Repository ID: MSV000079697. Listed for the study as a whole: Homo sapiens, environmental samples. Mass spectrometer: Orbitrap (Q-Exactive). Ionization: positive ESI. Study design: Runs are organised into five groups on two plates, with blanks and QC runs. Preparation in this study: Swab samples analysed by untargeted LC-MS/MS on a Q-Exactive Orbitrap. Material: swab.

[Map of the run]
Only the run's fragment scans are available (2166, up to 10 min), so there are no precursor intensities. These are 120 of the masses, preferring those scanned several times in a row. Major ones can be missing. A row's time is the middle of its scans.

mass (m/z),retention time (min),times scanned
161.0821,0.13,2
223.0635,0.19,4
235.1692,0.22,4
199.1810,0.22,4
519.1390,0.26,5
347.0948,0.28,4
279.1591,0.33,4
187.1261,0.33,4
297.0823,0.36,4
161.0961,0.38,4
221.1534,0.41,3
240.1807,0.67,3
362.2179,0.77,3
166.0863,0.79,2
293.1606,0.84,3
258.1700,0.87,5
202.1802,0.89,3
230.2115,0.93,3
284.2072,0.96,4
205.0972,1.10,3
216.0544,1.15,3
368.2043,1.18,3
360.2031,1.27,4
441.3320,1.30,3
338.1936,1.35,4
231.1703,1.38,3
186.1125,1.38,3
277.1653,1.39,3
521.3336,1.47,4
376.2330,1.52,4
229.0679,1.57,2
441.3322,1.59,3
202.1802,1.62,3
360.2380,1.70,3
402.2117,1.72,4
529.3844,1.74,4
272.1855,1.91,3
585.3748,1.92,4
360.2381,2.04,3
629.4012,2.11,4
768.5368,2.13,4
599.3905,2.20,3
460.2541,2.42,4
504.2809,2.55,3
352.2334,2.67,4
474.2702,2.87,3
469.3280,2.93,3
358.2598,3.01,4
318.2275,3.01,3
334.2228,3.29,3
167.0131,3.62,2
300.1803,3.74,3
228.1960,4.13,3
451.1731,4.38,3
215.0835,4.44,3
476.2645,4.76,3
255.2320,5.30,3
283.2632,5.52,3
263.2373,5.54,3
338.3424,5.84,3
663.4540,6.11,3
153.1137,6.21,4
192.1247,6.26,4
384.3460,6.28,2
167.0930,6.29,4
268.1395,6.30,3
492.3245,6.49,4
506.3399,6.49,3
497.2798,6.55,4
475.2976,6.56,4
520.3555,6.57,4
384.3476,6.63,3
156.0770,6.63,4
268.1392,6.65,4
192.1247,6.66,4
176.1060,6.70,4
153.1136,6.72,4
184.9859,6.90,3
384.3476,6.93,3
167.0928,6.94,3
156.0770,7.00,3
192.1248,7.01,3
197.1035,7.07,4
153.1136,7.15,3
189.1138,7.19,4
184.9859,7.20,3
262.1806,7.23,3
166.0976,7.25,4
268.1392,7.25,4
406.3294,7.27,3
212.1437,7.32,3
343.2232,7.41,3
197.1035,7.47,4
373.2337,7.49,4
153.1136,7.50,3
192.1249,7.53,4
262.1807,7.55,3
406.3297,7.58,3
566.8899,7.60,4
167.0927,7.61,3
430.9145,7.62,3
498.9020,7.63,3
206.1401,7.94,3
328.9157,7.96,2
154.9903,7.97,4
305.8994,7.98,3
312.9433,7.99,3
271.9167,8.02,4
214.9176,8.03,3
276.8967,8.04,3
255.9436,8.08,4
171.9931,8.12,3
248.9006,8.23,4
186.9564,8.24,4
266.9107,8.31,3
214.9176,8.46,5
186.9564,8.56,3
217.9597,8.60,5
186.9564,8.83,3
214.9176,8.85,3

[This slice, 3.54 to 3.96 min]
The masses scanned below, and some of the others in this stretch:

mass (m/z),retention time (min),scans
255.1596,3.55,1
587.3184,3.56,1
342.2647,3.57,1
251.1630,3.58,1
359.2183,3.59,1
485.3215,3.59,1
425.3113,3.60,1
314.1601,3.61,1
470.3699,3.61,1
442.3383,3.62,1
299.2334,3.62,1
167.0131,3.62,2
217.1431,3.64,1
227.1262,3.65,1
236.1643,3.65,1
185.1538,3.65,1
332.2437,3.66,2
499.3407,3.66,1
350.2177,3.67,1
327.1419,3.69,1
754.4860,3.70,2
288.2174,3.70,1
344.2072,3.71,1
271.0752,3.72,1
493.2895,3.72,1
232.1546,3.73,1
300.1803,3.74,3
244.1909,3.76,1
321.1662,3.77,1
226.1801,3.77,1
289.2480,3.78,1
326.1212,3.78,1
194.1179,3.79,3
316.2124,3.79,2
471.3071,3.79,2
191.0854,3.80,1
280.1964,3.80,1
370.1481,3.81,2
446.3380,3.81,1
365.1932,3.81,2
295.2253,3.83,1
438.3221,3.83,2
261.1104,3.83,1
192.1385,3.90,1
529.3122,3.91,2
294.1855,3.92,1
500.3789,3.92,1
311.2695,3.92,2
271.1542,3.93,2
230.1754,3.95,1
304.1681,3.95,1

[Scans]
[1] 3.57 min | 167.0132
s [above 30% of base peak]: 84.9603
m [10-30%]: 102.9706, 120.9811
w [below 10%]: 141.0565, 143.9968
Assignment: Likely inorganic or metal-containing ion.

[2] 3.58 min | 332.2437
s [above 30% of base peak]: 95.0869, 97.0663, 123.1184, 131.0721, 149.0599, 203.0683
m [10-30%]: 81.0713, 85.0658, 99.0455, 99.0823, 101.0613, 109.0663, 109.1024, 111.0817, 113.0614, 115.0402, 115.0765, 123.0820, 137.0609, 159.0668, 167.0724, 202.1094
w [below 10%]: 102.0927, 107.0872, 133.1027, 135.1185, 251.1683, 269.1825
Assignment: Ion formula C17H34NO5+; adduct and structure open. This scan alone may not settle the call.

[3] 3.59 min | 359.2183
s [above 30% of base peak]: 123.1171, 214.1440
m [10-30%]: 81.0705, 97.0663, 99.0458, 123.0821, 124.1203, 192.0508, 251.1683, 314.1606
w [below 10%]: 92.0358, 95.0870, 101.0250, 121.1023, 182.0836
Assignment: Likely formula C17H27NO6 ([M+NH4]+, ion C17H31N2O6+).
Peak assignments:
- 314.1606 C15H24NO6+ (C2H7N lost)
- 214.1440 C11H20NO3+ (C6H11NO3 lost)
- 192.0508 C6H10NO6+ (C11H21N lost)
- 121.1023 C9H13+
- 81.0705 C6H9+

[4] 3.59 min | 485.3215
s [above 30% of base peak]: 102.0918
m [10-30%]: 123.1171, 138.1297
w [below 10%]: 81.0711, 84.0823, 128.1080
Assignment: Small ions: 102.0918 C5H12NO+.

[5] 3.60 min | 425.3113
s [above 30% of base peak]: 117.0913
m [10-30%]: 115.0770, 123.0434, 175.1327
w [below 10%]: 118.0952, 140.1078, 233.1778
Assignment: [M+H]+ of C21H44O8; probably PPG (7), CC(O)COC(C)COC(C)COC(C)COC(C)COC(C)COC(C)CO or a near isomer. This scan alone may not settle the call.
Ranked candidates for C21H44O8 [M+H]+:
- 0.28 PPG (7), CC(O)COC(C)COC(C)COC(C)COC(C)COC(C)COC(C)CO
- 0.04 OCCCOCCCOCCCOCCCOCCCOCCCOCCCO
- 0.03 CC(O)COCC(C)OCC(C)OCC(C)OCC(C)OCC(C)OCC(C)O
- 0.65 something else
Peak assignments:
- 175.1327 C9H19O3+
- 123.0434 C7H7O2+
- 117.0913 C6H13O2+

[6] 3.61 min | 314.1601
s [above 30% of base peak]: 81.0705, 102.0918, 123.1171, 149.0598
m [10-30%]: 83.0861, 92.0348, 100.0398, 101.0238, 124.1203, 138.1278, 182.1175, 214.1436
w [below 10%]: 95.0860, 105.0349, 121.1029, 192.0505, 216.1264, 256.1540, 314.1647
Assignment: Formula candidates: C15H24NO6+ 0.81. If C15H24NO6+: fragments: 256.1540 C13H22NO4+, 214.1436 C11H20NO3+, 192.0505 C6H10NO6+, 182.1175 C10H16NO2+, 149.0598 C9H9O2+, 138.1278 C9H16N+, 102.0918 C5H12NO+, 101.0238 C4H5O3+, 100.0398 C4H6NO2+, 95.0860 C7H11+, 92.0348 C2H6NO3+, 83.0861 C6H11+, 81.0705 C6H9+. Neutral losses: C5H8O4 to 182.1175, C6H8O6 to 138.1278.

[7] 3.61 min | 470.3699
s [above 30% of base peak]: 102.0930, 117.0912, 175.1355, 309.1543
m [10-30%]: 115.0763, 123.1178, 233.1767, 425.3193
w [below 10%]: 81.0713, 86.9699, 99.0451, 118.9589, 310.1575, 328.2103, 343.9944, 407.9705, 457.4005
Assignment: Ion formula probably C23H52NO8+. This scan alone may not settle the call.
Peak assignments:
- 175.1355 C12H17N+•
- 117.0912 C6H13O2+
- 115.0763 C6H11O2+
- 99.0451 C5H7O2+

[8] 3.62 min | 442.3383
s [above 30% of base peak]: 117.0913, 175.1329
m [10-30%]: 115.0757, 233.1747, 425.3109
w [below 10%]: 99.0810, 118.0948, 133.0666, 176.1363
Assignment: Comes out with scan 5, and the two masses fit one molecule, C21H44O8, as [M+H]+ there and [M+NH4]+ here. Likely PPG (7), CC(O)COC(C)COC(C)COC(C)COC(C)COC(C)COC(C)CO (C21H44O8, [M+NH4]+).
Ranked candidates for C21H44O8 [M+NH4]+:
- 0.75 PPG (7), CC(O)COC(C)COC(C)COC(C)COC(C)COC(C)COC(C)CO
- 0.04 CC(O)COCC(C)OCC(C)OCC(C)OCC(C)OCC(C)OCC(C)O
- 0.21 something else
Peak assignments:
- 425.3109 C21H45O8+ (NH3 lost)
- 233.1747 C12H25O4+
- 175.1329 C9H19O3+
- 117.0913 C6H13O2+
- 115.0757 C6H11O2+
- 99.0810 C6H11O+

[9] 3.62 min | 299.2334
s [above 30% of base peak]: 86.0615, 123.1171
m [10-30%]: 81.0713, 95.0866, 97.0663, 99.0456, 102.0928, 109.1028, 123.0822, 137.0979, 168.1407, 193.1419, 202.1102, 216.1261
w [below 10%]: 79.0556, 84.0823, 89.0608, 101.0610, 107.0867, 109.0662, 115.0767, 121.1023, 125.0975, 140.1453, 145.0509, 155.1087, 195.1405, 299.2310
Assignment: Ion formula probably C16H31N2O3+. Another ion of the same compound would help confirm this.

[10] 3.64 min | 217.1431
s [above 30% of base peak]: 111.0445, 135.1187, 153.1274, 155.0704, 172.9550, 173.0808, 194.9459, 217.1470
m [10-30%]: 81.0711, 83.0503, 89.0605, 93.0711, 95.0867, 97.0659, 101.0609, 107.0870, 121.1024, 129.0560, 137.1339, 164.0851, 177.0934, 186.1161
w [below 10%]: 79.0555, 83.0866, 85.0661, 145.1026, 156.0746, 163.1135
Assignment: Likely formula C11H20O4 ([M+H]+, ion C11H21O4+). This scan alone may not settle the call.
Ranked candidates for C11H20O4 [M+H]+:
- 0.25 Undecanedioic acid, O=C(O)CCCCCCCCCC(=O)O
- 0.75 something else
Peak assignments:
- 173.0808 C8H13O4+ (C3H8 lost)
- 155.0704 C8H11O3+
- 153.1274 C10H17O+ (CH2O2 + H2O lost)
- 121.1024 C9H13+
- 111.0445 C6H7O2+
- 101.0609 C5H9O2+ (C6H12O2 lost)
- 97.0659 C6H9O+ (C5H12O3 lost)
- 95.0867 C7H11+ (C4H10O4 lost)
- 93.0711 C7H9+
- 89.0605 C4H9O2+ (C7H12O2 lost)
- 83.0866 C6H11+ (C5H10O4 lost)
- 83.0503 C5H7O+ (C6H14O3 lost)

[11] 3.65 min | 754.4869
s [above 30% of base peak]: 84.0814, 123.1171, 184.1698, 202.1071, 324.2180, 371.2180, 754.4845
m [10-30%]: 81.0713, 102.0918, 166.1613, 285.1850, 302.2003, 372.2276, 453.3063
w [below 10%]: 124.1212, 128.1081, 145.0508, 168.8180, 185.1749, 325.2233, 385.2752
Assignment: Small ions: 102.0918 C5H12NO+, 84.0814 C5H10N+. Possible markers: 84.0814 (lysine or pipecolate immonium).

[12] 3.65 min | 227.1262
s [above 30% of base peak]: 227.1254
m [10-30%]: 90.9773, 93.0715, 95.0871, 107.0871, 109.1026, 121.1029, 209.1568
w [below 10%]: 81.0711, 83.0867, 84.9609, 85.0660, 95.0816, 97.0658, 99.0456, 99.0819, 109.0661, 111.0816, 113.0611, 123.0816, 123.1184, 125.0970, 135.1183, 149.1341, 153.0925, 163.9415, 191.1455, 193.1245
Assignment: Ion formula probably C10H20NaO4+. This spectrum alone may not be enough to confirm it.

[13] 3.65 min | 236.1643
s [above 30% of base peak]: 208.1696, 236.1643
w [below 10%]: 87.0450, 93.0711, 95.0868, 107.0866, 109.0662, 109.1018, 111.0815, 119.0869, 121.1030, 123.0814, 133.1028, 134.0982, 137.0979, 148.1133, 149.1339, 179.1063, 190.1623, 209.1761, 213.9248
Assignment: Ion formula probably C14H22NO2+.
Peak assignments:
- 236.1643 C14H22NO2+ precursor
- 208.1696 C13H22NO+ (CO lost)
- 179.1063 C11H15O2+ (C3H7N lost)
- 148.1133 C10H14N+ (C4H8O2 lost)
- 123.0814 C8H11O+ (C6H11NO lost)
- 111.0815 C7H11O+ (C7H11NO lost)
- 109.1018 C8H13+ (C6H9NO2 lost)
- 107.0866 C8H11+ (C6H11NO2 lost)
- 87.0450 C4H7O2+ (C10H15N lost)

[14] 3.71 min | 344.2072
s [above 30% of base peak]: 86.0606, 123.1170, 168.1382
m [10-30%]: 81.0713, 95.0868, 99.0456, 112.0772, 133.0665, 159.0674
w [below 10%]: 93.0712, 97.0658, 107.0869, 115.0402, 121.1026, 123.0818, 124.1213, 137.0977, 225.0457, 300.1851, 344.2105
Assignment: Ion formula probably C17H30NO6+. Another ion of the same compound would help confirm this.
Peak assignments:
- 344.2105 C17H30NO6+ precursor
- 168.1382 C10H18NO+ (C7H12O5 lost)
- 159.0674 C10H9NO+•
- 115.0402 C5H7O3+
- 97.0658 C6H9O+
- 86.0606 C4H8NO+

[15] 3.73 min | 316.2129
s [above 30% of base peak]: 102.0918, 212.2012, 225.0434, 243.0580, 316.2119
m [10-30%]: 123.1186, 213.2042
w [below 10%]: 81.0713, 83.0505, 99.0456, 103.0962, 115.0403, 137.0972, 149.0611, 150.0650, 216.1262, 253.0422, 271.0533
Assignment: Ion formula probably C16H30NO5+.
Peak assignments:
- 316.2119 C16H30NO5+ precursor
- 212.2012 C13H26NO+ (C3H4O4 lost)
- 137.0972 C9H13O+ (C7H17NO4 lost)

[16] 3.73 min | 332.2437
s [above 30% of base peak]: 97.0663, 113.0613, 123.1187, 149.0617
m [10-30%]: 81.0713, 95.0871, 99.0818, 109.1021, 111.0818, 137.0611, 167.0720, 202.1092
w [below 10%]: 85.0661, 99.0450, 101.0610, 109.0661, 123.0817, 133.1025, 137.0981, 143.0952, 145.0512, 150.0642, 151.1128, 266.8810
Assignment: Ion formula probably C17H34NO5+. This scan alone may not settle the call. Some main peaks are unassigned, so the spectrum may be mixed.

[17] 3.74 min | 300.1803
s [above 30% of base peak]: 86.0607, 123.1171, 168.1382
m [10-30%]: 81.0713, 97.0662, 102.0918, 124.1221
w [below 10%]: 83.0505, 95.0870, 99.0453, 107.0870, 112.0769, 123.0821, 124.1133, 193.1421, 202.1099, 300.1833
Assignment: Ion formula probably C15H26NO5+. This scan alone may not settle the call.
Peak assignments:
- 300.1833 C15H26NO5+ precursor
- 168.1382 C10H18NO+ (C5H8O4 lost)
- 124.1133 C8H14N+ (C7H12O5 lost)
- 112.0769 C6H10NO+ (C9H16O4 lost)
- 102.0918 C5H12NO+ (C10H14O4 lost)
- 86.0607 C4H8NO+

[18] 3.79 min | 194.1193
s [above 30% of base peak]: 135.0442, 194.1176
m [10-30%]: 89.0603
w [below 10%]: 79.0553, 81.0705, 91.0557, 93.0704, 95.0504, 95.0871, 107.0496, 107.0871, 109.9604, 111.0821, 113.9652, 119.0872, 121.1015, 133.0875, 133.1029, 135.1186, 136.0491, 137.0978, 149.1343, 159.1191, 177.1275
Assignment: Small ions: 121.1015 C9H13+, 107.0496 C7H7O+, 93.0704 C7H9+, 89.0603 C4H9O2+, 81.0705 C6H9+. Possible markers: 89.0603 (polyethylene glycol unit).

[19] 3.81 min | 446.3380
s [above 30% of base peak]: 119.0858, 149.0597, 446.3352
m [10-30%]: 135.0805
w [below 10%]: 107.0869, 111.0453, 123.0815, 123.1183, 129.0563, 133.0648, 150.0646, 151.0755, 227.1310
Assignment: Formula candidates: C26H44N3O3+ 0.35. Small ions: 135.0805 C9H11O+, 119.0858 C9H11+.

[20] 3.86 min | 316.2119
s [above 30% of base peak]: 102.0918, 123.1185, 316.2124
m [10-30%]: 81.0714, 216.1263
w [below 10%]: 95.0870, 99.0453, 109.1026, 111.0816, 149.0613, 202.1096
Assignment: Likely formula C16H29NO5 ([M+H]+, ion C16H30NO5+). This scan alone may not settle the call.
Peak assignments:
- 316.2124 C16H30NO5+ precursor
- 111.0816 C7H11O+
- 102.0918 C5H12NO+

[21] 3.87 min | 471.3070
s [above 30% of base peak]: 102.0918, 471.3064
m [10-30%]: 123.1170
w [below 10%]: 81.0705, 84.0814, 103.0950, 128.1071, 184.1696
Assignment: Ion formula probably C24H43N2O7+.
Peak assignments:
- 471.3064 C24H43N2O7+ precursor
- 184.1696 C11H22NO+
- 128.1071 C7H14NO+
- 102.0918 C5H12NO+
- 84.0814 C5H10N+
- 81.0705 C6H9+

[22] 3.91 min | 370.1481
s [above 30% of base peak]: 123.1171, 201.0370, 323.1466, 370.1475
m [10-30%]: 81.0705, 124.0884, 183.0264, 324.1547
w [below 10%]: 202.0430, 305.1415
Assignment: Formula candidates: C21H24NO3S+ 0.22. Small ions: 81.0705 C6H9+.

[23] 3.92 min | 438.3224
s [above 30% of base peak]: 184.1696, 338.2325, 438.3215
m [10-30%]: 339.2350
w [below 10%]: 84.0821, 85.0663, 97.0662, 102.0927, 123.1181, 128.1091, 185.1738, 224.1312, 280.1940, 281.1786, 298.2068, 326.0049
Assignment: Formula candidates: C25H44NO5+ 0.45.

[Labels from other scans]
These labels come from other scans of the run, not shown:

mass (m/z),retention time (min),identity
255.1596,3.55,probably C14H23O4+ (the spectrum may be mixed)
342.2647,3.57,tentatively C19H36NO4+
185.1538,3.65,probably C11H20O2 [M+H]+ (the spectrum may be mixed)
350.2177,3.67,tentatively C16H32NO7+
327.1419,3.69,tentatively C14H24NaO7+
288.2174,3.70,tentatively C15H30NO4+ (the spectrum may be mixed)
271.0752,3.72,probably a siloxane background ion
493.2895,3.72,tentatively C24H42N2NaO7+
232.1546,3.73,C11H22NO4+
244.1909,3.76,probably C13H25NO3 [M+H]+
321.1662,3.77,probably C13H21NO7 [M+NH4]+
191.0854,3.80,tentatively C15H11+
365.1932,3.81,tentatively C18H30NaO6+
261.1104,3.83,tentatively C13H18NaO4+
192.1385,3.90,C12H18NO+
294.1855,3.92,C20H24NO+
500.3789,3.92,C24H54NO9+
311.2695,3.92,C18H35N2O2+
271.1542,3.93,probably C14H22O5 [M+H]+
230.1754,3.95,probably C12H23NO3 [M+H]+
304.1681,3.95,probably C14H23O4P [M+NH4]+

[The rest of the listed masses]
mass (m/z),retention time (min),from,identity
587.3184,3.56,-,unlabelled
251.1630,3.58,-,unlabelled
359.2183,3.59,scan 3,probably C17H27NO6 [M+NH4]+
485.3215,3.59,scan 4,unlabelled
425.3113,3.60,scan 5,"likely PPG (7) or an isomer, C21H44O8 [M+H]+, usually a lab contaminant"
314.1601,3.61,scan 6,unlabelled
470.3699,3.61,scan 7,tentatively C23H52NO8+
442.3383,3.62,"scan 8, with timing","probably [M+NH4]+ of the molecule that gives 425.3113 (likely PPG (7) or an isomer), usually a lab contaminant"
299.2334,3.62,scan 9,tentatively C16H31N2O3+
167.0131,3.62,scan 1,probably an inorganic or metal-containing ion
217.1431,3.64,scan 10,probably C11H20O4 [M+H]+
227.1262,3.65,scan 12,tentatively C10H20NaO4+
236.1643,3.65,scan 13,tentatively C14H22NO2+
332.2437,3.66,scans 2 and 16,probably C17H34NO5+
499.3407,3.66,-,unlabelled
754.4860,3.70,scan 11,unlabelled
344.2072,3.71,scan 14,tentatively C17H30NO6+
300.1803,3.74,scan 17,tentatively C15H26NO5+
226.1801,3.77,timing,probably [M+H-H2O]+ of the molecule that gives 244.1909 (C13H25NO3)
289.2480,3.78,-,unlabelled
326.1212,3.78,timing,probably [M+Na]+ of the molecule that gives 321.1662 (C13H21NO7)
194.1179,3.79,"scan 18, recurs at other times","unlabelled (perhaps background, or a peak's tail)"
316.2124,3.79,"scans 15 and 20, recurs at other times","probably C16H29NO5 [M+H]+ (perhaps background, or a peak's tail)"
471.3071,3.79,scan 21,tentatively C24H43N2O7+
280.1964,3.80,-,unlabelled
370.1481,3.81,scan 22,unlabelled
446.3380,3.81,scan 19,unlabelled
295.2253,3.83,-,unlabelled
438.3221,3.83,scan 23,unlabelled
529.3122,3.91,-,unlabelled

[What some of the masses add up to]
- At 3.60 min, 2 masses probably come from one molecule, likely PPG (7) or an isomer (C21H44O8), usually a lab contaminant: 425.3113 [M+H]+ and 442.3383 [M+NH4]+.
- At 3.76 min, 2 masses probably come from one molecule, C13H25NO3: 244.1909 [M+H]+ and 226.1801 [M+H-H2O]+.
- At 3.77 min, 2 masses probably come from one molecule, C13H21NO7: 321.1662 [M+NH4]+ and 326.1212 [M+Na]+.